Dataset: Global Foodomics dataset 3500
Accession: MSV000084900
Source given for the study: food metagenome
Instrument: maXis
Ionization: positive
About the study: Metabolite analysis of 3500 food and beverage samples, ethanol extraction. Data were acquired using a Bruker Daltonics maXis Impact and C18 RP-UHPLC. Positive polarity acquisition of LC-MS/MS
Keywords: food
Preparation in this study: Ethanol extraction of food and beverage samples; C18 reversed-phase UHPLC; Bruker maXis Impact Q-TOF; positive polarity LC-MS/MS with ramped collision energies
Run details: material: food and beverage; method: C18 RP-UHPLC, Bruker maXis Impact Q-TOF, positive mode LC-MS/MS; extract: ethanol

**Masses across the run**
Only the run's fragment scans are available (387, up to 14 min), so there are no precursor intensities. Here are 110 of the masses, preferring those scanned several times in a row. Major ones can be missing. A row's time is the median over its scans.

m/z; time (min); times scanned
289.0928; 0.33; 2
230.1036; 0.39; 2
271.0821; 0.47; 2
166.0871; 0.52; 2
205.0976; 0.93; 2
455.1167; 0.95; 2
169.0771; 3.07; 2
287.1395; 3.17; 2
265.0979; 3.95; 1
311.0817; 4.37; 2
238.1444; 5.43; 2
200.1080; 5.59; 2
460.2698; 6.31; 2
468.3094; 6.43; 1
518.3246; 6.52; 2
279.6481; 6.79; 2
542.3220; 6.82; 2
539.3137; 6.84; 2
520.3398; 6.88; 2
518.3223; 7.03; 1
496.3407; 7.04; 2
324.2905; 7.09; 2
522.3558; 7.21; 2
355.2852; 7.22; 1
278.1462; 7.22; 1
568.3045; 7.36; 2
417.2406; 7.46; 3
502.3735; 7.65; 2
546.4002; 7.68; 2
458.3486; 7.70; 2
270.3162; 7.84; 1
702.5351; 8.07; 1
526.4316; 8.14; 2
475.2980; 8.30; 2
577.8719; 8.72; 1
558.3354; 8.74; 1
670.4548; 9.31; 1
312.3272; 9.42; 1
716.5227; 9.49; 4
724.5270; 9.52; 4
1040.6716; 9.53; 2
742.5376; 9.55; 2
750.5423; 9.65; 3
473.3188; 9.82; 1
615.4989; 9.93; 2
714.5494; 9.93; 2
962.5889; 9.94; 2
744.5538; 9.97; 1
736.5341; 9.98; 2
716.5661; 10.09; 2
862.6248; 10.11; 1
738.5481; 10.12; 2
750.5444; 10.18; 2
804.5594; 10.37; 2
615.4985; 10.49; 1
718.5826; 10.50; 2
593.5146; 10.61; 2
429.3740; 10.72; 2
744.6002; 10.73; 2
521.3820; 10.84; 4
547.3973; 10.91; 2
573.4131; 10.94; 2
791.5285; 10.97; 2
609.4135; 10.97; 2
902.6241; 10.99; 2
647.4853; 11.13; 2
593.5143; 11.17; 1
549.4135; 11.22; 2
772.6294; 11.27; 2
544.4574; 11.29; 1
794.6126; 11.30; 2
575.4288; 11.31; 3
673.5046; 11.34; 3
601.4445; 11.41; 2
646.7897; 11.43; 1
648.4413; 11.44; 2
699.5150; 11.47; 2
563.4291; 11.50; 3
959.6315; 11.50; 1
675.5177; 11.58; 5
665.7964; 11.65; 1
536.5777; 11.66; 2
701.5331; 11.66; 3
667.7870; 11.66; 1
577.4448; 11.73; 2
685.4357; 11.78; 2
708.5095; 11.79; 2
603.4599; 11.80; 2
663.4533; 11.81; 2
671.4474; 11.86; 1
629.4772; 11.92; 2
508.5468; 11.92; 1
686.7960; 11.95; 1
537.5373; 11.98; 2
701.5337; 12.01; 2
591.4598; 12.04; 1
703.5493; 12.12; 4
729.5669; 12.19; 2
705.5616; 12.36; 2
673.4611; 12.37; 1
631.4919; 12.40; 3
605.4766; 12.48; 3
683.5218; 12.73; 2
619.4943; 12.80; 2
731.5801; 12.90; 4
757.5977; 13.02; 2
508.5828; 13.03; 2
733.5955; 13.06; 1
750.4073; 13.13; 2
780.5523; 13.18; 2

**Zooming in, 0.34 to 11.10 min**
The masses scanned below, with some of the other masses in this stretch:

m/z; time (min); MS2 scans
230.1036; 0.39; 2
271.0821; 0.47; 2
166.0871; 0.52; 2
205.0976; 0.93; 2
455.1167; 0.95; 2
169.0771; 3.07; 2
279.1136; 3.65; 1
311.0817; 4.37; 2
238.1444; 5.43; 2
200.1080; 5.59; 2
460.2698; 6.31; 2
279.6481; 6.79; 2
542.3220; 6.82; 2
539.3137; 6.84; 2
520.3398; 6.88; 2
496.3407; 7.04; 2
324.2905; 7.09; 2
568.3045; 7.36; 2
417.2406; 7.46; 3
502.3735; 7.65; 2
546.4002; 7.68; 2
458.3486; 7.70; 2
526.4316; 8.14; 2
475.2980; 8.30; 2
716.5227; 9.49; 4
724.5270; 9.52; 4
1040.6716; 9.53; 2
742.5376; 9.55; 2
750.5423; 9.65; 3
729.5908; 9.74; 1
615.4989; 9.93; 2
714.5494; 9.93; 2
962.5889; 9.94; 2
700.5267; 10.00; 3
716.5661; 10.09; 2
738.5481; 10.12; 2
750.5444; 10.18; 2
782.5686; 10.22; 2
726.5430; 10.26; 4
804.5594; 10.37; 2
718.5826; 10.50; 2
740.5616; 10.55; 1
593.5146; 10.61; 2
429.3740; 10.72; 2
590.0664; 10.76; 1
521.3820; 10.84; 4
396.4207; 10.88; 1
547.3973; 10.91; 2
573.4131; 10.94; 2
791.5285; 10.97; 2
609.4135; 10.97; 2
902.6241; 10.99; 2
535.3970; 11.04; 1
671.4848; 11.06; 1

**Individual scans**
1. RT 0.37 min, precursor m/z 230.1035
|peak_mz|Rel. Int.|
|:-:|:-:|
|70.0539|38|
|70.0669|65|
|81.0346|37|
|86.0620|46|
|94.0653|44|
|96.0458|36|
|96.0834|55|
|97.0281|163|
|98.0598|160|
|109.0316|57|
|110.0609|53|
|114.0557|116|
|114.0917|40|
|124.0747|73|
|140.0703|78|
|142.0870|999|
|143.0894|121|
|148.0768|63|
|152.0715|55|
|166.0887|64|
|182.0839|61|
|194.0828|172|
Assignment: Ion formula C10H16NO5+; adduct and structure open.
Peaks: 94.0653 = C6H8N+; 97.0281 = C5H5O2+; 98.0598 = C5H8NO+; 110.0609 = C6H8NO+; 114.0557 = C5H8NO2+; 114.0917 = C6H12NO+; 140.0703 = C7H10NO2+ (loss of C3H6O3); 142.0870 = C7H12NO2+ (loss of C3H4O3); 148.0768 = C9H10NO+; 152.0715 = C8H10NO2+ (loss of C2H6O3); 194.0828 = C10H12NO3+ (loss of 2 H2O)

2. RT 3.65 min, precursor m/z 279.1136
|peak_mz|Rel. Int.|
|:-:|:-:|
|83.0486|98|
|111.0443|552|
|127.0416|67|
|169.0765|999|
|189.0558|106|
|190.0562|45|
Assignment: Best ion formula, uncertain: C17H15N2O2+.
Candidates for C17H14N2O2 [M+H]+, with the chance of each: 2-(3-naphthalen-1-yl-1,2,4-oxadiazol-5-yl)cyclopentan-1-one, O=C1CCCC1c1nc(-c2cccc3ccccc23)no1: 0.19; 2-(3-naphthalen-2-yl-1,2,4-oxadiazol-5-yl)cyclopentan-1-one, O=C1CCCC1c1nc(-c2ccc3ccccc3c2)no1: 0.04; OCc1ccc(Cn2c3ccccc3c3ccncc32)o1 (in silico): 0.03; Cc1ccc(C(O)n2c3ccccc3c3ccncc32)o1 (in silico): 0.03; something else: 0.71
Peaks: 83.0486 = C5H7O+; 111.0443 = C6H7O2+; 169.0765 = C11H9N2+

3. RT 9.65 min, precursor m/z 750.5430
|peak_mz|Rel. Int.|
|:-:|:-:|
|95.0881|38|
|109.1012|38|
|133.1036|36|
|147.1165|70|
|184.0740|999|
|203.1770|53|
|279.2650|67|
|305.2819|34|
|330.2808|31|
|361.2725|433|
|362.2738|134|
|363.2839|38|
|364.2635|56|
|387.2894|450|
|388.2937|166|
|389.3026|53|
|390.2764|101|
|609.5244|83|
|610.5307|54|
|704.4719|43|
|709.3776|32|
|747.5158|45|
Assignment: Ion formula C43H77NO7P+; adduct and structure open. Class: Glycerophospholipids.
Peaks: 147.1165 = C11H15+; 184.0740 = C5H15NO4P+; 387.2894 = C25H39O3+; 390.2764 = C20H41NO4P+

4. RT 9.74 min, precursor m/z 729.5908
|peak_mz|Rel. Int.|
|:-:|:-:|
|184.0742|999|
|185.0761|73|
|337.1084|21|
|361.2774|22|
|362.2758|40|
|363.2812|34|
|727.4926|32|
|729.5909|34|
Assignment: sphingomyelin; SM 36:2;O2; C41H81N2O6P; [M+H]+.
Peaks: 184.0742 = C5H15NO4P+; 729.5909 = C41H82N2O6P+ precursor

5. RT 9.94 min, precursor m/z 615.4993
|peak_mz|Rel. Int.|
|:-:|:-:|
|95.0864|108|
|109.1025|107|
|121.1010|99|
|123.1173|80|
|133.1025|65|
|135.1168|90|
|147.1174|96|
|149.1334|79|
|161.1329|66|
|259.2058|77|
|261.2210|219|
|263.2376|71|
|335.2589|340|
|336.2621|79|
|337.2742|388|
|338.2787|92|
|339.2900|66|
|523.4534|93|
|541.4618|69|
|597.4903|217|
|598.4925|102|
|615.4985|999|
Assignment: Ion formula C39H67O5+; adduct and structure open.
Peaks: 95.0864 = C7H11+; 109.1025 = C8H13+; 121.1010 = C9H13+; 123.1173 = C9H15+; 133.1025 = C10H13+; 135.1168 = C10H15+; 147.1174 = C11H15+; 149.1334 = C11H17+; 161.1329 = C12H17+; 259.2058 = C18H27O+; 261.2210 = C18H29O+; 263.2376 = C18H31O+; 335.2589 = C21H35O3+; 337.2742 = C21H37O3+; 339.2900 = C21H39O3+; 523.4534 = C36H59O2+ (loss of C3H8O3); 541.4618 = C36H61O3+ (loss of C3H6O2); 597.4903 = C39H65O4+ (loss of H2O); 615.4985 = C39H67O5+ precursor

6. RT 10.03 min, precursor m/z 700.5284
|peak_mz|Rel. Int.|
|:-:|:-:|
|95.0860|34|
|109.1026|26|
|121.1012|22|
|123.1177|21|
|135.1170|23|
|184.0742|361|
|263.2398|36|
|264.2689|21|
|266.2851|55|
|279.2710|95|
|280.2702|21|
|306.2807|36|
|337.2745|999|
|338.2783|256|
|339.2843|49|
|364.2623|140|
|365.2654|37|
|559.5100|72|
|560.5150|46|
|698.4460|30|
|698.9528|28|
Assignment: Ion formula C39H75NO7P+; adduct and structure open. Class: Glycerophospholipids.
Peaks: 184.0742 = C5H15NO4P+; 266.2851 = C18H36N+; 279.2710 = C19H35O+; 337.2745 = C21H37O3+; 364.2623 = C18H39NO4P+; 559.5100 = C37H67O3+

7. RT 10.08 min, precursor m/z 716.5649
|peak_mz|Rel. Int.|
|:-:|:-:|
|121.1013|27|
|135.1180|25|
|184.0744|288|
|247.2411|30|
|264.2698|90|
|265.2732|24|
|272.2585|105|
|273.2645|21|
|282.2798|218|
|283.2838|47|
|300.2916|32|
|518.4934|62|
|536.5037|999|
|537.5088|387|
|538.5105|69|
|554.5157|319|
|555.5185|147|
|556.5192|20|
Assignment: Likely formula C40H77NO9 ([M+H]+, ion C40H78NO9+).
Peaks: 264.2698 = C18H34N+; 272.2585 = C16H34NO2+; 282.2798 = C18H36NO+; 518.4934 = C34H64NO2+; 536.5037 = C34H66NO3+; 554.5157 = C34H68NO4+

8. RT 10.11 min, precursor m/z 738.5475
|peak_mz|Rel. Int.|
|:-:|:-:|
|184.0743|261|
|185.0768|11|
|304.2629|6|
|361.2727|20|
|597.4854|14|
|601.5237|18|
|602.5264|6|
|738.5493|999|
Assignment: Elutes with scan 7, and together they fit one molecule, C40H77NO9, as [M+H]+ there and [M+Na]+ here. From this scan alone: Lipid: PC O-34:5 (C42H76NO7P, [M+H]+). Sum composition; the individual chains are not resolved.
Peaks: 184.0743 = C5H15NO4P+; 601.5237 = C39H69O4+; 738.5493 = C42H77NO7P+ precursor

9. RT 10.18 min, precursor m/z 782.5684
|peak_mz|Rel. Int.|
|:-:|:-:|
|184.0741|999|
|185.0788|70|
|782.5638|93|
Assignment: Likely formula C44H80NO8P ([M+H]+, ion C44H81NO8P+).
Peaks: 184.0741 = C5H15NO4P+; 782.5638 = C44H81NO8P+ precursor

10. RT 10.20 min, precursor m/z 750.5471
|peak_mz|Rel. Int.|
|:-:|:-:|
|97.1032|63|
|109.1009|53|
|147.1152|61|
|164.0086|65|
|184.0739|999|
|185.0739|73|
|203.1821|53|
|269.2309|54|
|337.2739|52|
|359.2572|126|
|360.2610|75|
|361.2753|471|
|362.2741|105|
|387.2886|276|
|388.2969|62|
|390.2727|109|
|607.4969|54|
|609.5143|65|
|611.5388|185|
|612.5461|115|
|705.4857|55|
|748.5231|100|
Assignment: Ion formula C43H77NO7P+; adduct and structure open. Class: Glycerophospholipids.
Peaks: 109.1009 = C8H13+; 184.0739 = C5H15NO4P+; 337.2739 = C21H37O3+; 361.2753 = C23H37O3+; 388.2969 = C21H43NO3P+; 611.5388 = C41H71O3+; 705.4857 = C41H70O7P+ (loss of C2H7N)

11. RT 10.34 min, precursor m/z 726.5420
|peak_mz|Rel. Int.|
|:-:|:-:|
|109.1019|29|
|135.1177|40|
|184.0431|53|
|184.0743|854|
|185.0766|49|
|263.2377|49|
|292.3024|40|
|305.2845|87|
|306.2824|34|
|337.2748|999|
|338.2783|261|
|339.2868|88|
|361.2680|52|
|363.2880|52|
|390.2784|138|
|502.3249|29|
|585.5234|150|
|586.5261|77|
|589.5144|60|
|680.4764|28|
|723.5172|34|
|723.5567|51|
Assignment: Ion formula C41H77NO7P+; adduct and structure open. Class: Glycerophospholipids.
Peaks: 184.0743 = C5H15NO4P+; 263.2377 = C18H31O+; 292.3024 = C20H38N+; 305.2845 = C21H37O+; 337.2748 = C21H37O3+; 390.2784 = C20H41NO4P+; 585.5234 = C39H69O3+

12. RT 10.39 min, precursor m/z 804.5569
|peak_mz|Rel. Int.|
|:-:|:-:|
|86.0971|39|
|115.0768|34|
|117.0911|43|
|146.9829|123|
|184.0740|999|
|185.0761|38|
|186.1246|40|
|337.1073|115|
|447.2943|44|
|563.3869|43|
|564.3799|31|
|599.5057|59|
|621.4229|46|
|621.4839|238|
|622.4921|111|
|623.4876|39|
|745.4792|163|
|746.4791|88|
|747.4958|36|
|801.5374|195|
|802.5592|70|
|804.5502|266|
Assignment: Lipid PC 38:7 (C46H78NO8P, [M+H]+); chains and positions are not fixed.
Peaks: 117.0911 = C6H13O2+; 184.0740 = C5H15NO4P+; 563.3869 = C33H56O5P+; 599.5057 = C39H67O4+; 745.4792 = C43H70O8P+ (loss of C3H9N); 746.4791 = C42H69NO8P+ (loss of C4H10); 804.5502 = C46H79NO8P+ precursor

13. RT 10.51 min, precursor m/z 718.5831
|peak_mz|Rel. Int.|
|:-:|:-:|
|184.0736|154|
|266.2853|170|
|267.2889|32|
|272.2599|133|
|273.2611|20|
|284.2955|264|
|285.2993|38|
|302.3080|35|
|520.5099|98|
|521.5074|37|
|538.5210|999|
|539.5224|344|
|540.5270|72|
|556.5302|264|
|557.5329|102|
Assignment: Probably HexCer 34:0;O3, C40H79NO9, as [M+H]+.
Peaks: 266.2853 = C18H36N+; 272.2599 = C16H34NO2+; 284.2955 = C18H38NO+; 520.5099 = C34H66NO2+; 538.5210 = C34H68NO3+; 556.5302 = C34H70NO4+

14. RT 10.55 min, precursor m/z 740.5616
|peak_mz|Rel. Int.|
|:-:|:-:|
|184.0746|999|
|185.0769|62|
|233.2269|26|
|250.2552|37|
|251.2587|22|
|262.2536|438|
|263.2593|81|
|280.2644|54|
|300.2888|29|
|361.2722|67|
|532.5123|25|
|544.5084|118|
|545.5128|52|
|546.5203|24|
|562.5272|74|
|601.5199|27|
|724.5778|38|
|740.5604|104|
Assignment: Appears at about the same time as scan 13, and together they fit one molecule, C40H79NO9, as [M+H]+ there and [M+Na]+ here. Without that clue: ether phosphatidylcholine; PC O-34:4; C42H78NO7P; [M+H]+. Only the total of carbons and double bonds is known.
Peaks: 184.0746 = C5H15NO4P+; 262.2536 = C18H32N+; 280.2644 = C18H34NO+; 740.5604 = C42H79NO7P+ precursor

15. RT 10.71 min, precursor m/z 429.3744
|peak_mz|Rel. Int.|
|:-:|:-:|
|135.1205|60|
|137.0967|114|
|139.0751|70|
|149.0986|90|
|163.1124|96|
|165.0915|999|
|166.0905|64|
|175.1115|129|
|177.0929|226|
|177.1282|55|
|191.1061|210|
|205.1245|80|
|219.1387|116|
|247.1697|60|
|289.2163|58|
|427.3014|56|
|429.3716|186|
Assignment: Ion formula C29H49O2+; adduct and structure open.
Candidates for C29H48O2 [M+H]+, with the chance of each: Cc1c(C)c2c(c(C)c1O)CCC(C)(C=CCC(C)CCCC(C)CCCC(C)C)O2: 0.26; something else: 0.74
Peaks: 137.0967 = C9H13O+; 139.0751 = C8H11O2+; 163.1124 = C11H15O+; 165.0915 = C10H13O2+; 175.1115 = C12H15O+; 177.0929 = C11H13O2+; 177.1282 = C12H17O+; 205.1245 = C13H17O2+; 219.1387 = C14H19O2+; 247.1697 = C16H23O2+; 289.2163 = C19H29O2+; 429.3716 = C29H49O2+ precursor

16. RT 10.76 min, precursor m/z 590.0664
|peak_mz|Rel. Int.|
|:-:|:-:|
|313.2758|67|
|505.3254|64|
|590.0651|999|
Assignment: Reads as inorganic or metal-containing ion. A better scan would help confirm this.

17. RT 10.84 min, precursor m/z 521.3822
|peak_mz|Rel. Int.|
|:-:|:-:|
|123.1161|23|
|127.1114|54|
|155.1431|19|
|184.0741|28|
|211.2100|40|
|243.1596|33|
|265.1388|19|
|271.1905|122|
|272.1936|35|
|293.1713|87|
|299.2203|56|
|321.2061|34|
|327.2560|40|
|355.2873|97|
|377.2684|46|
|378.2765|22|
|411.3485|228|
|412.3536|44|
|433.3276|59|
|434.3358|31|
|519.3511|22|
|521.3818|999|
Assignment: Likely formula C29H54O6 ([M+Na]+, ion C29H54NaO6+). Class: Glycerolipids.
Peaks: 127.1114 = C8H15O+; 155.1431 = C10H19O+; 243.1596 = C13H23O4+; 299.2203 = C15H32NaO4+; 321.2061 = C17H30NaO4+; 327.2560 = C19H35O4+; 355.2873 = C21H39O4+; 377.2684 = C21H38NaO4+; 521.3818 = C29H54NaO6+ precursor

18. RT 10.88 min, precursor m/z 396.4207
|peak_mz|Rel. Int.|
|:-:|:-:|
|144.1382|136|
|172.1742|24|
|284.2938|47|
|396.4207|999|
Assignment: Ion formula C26H54NO+; adduct and structure open. A better scan would help confirm this.
Candidates for C26H53NO [M+H]+, with the chance of each: N-hexadecyldecanamide, CCCCCCCCCCCCCCCCNC(=O)CCCCCCCCC: 0.32; N-decylhexadecanamide, CCCCCCCCCCCCCCCC(=O)NCCCCCCCCCC: 0.16; CC(C)(C)CCCCCC(=O)NC(CC(C)(C)C)(CC(C)(C)C)CC(C)(C)C: 0.03; something else: 0.49
Peaks: 144.1382 = C8H18NO+; 396.4207 = C26H54NO+ precursor

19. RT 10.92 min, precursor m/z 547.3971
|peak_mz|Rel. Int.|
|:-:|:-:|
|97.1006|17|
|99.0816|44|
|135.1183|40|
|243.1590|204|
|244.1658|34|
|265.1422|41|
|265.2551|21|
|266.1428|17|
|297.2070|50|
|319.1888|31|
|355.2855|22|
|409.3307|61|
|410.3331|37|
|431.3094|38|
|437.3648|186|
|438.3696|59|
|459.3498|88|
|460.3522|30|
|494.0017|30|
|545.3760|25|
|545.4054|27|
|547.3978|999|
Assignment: Best ion formula, uncertain: C31H56NaO6+.
Peaks: 97.1006 = C7H13+; 99.0816 = C6H11O+; 135.1183 = C10H15+; 265.1422 = C13H22NaO4+; 265.2551 = C18H33O+; 297.2070 = C17H29O4+; 319.1888 = C17H28NaO4+; 437.3648 = C27H49O4+; 459.3498 = C29H47O4+; 547.3978 = C31H56NaO6+ precursor

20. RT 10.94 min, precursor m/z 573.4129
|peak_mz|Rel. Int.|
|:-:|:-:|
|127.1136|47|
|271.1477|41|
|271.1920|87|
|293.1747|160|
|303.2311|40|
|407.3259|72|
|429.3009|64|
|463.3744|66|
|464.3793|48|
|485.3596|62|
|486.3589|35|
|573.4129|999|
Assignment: Best ion formula, uncertain: C33H58NaO6+.
Peaks: 271.1920 = C15H27O4+; 303.2311 = C18H32NaO2+; 429.3009 = C25H42NaO4+; 485.3596 = C29H50NaO4+ (loss of C4H8O2); 573.4129 = C33H58NaO6+ precursor

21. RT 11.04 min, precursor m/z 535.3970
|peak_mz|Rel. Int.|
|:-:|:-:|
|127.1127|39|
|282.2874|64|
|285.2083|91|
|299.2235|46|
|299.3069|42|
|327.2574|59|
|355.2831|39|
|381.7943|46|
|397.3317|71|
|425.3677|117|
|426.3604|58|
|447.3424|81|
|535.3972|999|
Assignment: Ion formula C30H56NaO6+; adduct and structure open. A better scan would help confirm this.

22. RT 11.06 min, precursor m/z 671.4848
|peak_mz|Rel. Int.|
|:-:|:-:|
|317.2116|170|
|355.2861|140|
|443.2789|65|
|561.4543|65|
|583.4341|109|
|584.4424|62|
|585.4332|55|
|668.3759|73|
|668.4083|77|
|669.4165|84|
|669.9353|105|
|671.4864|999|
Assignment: Best ion formula, uncertain: C39H68NaO7+. A better scan would help confirm this.
Candidates for C39H68O7 [M+Na]+, with the chance of each: Uvaricin, CCCCCCCCCCC(OC(C)=O)C1CCC(C2CCC(C(O)CCCCCCCCCCCCC3=CC(C)OC3=O)O2)O1: 0.17; CCCCCCCCCCCCC(OC(C)=O)C1CCC(C(CCCCCCCCCCCCC2=CC(C)OC2=O)OC(C)=O)O1: 0.04; CCCCCCCCCCC(OC(C)=O)C1CCC(C2CCC(C(O)CCCCCCCCCCCCC3C=C(C)OC3=O)O2)O1: 0.03; something else: 0.76
Peaks: 355.2861 = C21H39O4+; 443.2789 = C25H40NaO5+; 583.4341 = C35H60NaO5+ (loss of C4H8O2); 584.4424 = C35H61NaO5+•; 671.4864 = C39H68NaO7+ precursor

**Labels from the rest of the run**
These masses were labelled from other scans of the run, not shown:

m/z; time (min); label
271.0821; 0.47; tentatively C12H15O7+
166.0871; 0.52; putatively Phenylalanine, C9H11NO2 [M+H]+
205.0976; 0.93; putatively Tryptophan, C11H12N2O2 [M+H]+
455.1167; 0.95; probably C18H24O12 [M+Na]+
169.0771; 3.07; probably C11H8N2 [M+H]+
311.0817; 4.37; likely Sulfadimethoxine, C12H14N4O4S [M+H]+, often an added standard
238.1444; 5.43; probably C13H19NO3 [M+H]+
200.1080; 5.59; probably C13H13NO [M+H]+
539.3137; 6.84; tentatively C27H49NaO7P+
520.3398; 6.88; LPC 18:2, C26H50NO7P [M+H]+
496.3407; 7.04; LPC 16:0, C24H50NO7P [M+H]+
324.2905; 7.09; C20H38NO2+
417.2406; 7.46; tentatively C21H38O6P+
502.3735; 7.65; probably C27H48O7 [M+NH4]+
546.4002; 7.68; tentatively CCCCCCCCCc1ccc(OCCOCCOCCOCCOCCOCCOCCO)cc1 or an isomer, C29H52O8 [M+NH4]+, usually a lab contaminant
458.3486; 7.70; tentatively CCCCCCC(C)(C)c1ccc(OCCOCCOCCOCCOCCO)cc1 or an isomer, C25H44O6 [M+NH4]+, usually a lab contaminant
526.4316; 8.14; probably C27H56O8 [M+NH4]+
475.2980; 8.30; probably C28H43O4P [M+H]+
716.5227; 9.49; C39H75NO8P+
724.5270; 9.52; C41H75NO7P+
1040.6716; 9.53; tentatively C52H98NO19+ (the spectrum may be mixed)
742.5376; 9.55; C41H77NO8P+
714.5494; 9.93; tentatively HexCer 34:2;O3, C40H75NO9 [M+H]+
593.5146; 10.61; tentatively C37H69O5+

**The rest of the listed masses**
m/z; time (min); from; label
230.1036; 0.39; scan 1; C10H16NO5+
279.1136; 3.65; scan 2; tentatively C17H15N2O2+
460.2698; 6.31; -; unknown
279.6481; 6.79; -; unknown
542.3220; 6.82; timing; probably [M+Na]+ of the molecule that gives 520.3398 (LPC 18:2)
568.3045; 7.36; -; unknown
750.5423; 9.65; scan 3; C43H77NO7P+
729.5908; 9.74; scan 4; SM 36:2;O2, C41H81N2O6P [M+H]+
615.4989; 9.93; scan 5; C39H67O5+
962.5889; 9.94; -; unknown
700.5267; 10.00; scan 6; C39H75NO7P+
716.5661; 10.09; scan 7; probably C40H77NO9 [M+H]+
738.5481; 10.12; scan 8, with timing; PC O-34:5, C42H76NO7P [M+H]+, though it may just be [M+Na]+ of the molecule that gives 716.5661 (C40H77NO9)
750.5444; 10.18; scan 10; C43H77NO7P+
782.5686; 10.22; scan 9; probably C44H80NO8P [M+H]+
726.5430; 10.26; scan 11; C41H77NO7P+
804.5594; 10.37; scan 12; PC 38:7, C46H78NO8P [M+H]+
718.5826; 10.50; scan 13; likely HexCer 34:0;O3, C40H79NO9 [M+H]+
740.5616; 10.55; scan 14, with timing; PC O-34:4, C42H78NO7P [M+H]+, though it may just be [M+Na]+ of the molecule that gives 718.5826 (likely HexCer 34:0;O3)
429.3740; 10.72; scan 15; C29H49O2+
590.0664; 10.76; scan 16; probably an inorganic or metal-containing ion
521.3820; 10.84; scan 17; probably C29H54O6 [M+Na]+
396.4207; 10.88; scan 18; probably C26H54NO+
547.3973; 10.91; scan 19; tentatively C31H56NaO6+
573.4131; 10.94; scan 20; tentatively C33H58NaO6+
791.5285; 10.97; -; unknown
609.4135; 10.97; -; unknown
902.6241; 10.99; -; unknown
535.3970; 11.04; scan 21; probably C30H56NaO6+
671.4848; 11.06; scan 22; tentatively C39H68NaO7+

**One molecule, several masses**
- At 6.88 min, 2 masses probably come from one molecule, LPC 18:2 (C26H50NO7P): 520.3398 [M+H]+ and 542.3220 [M+Na]+.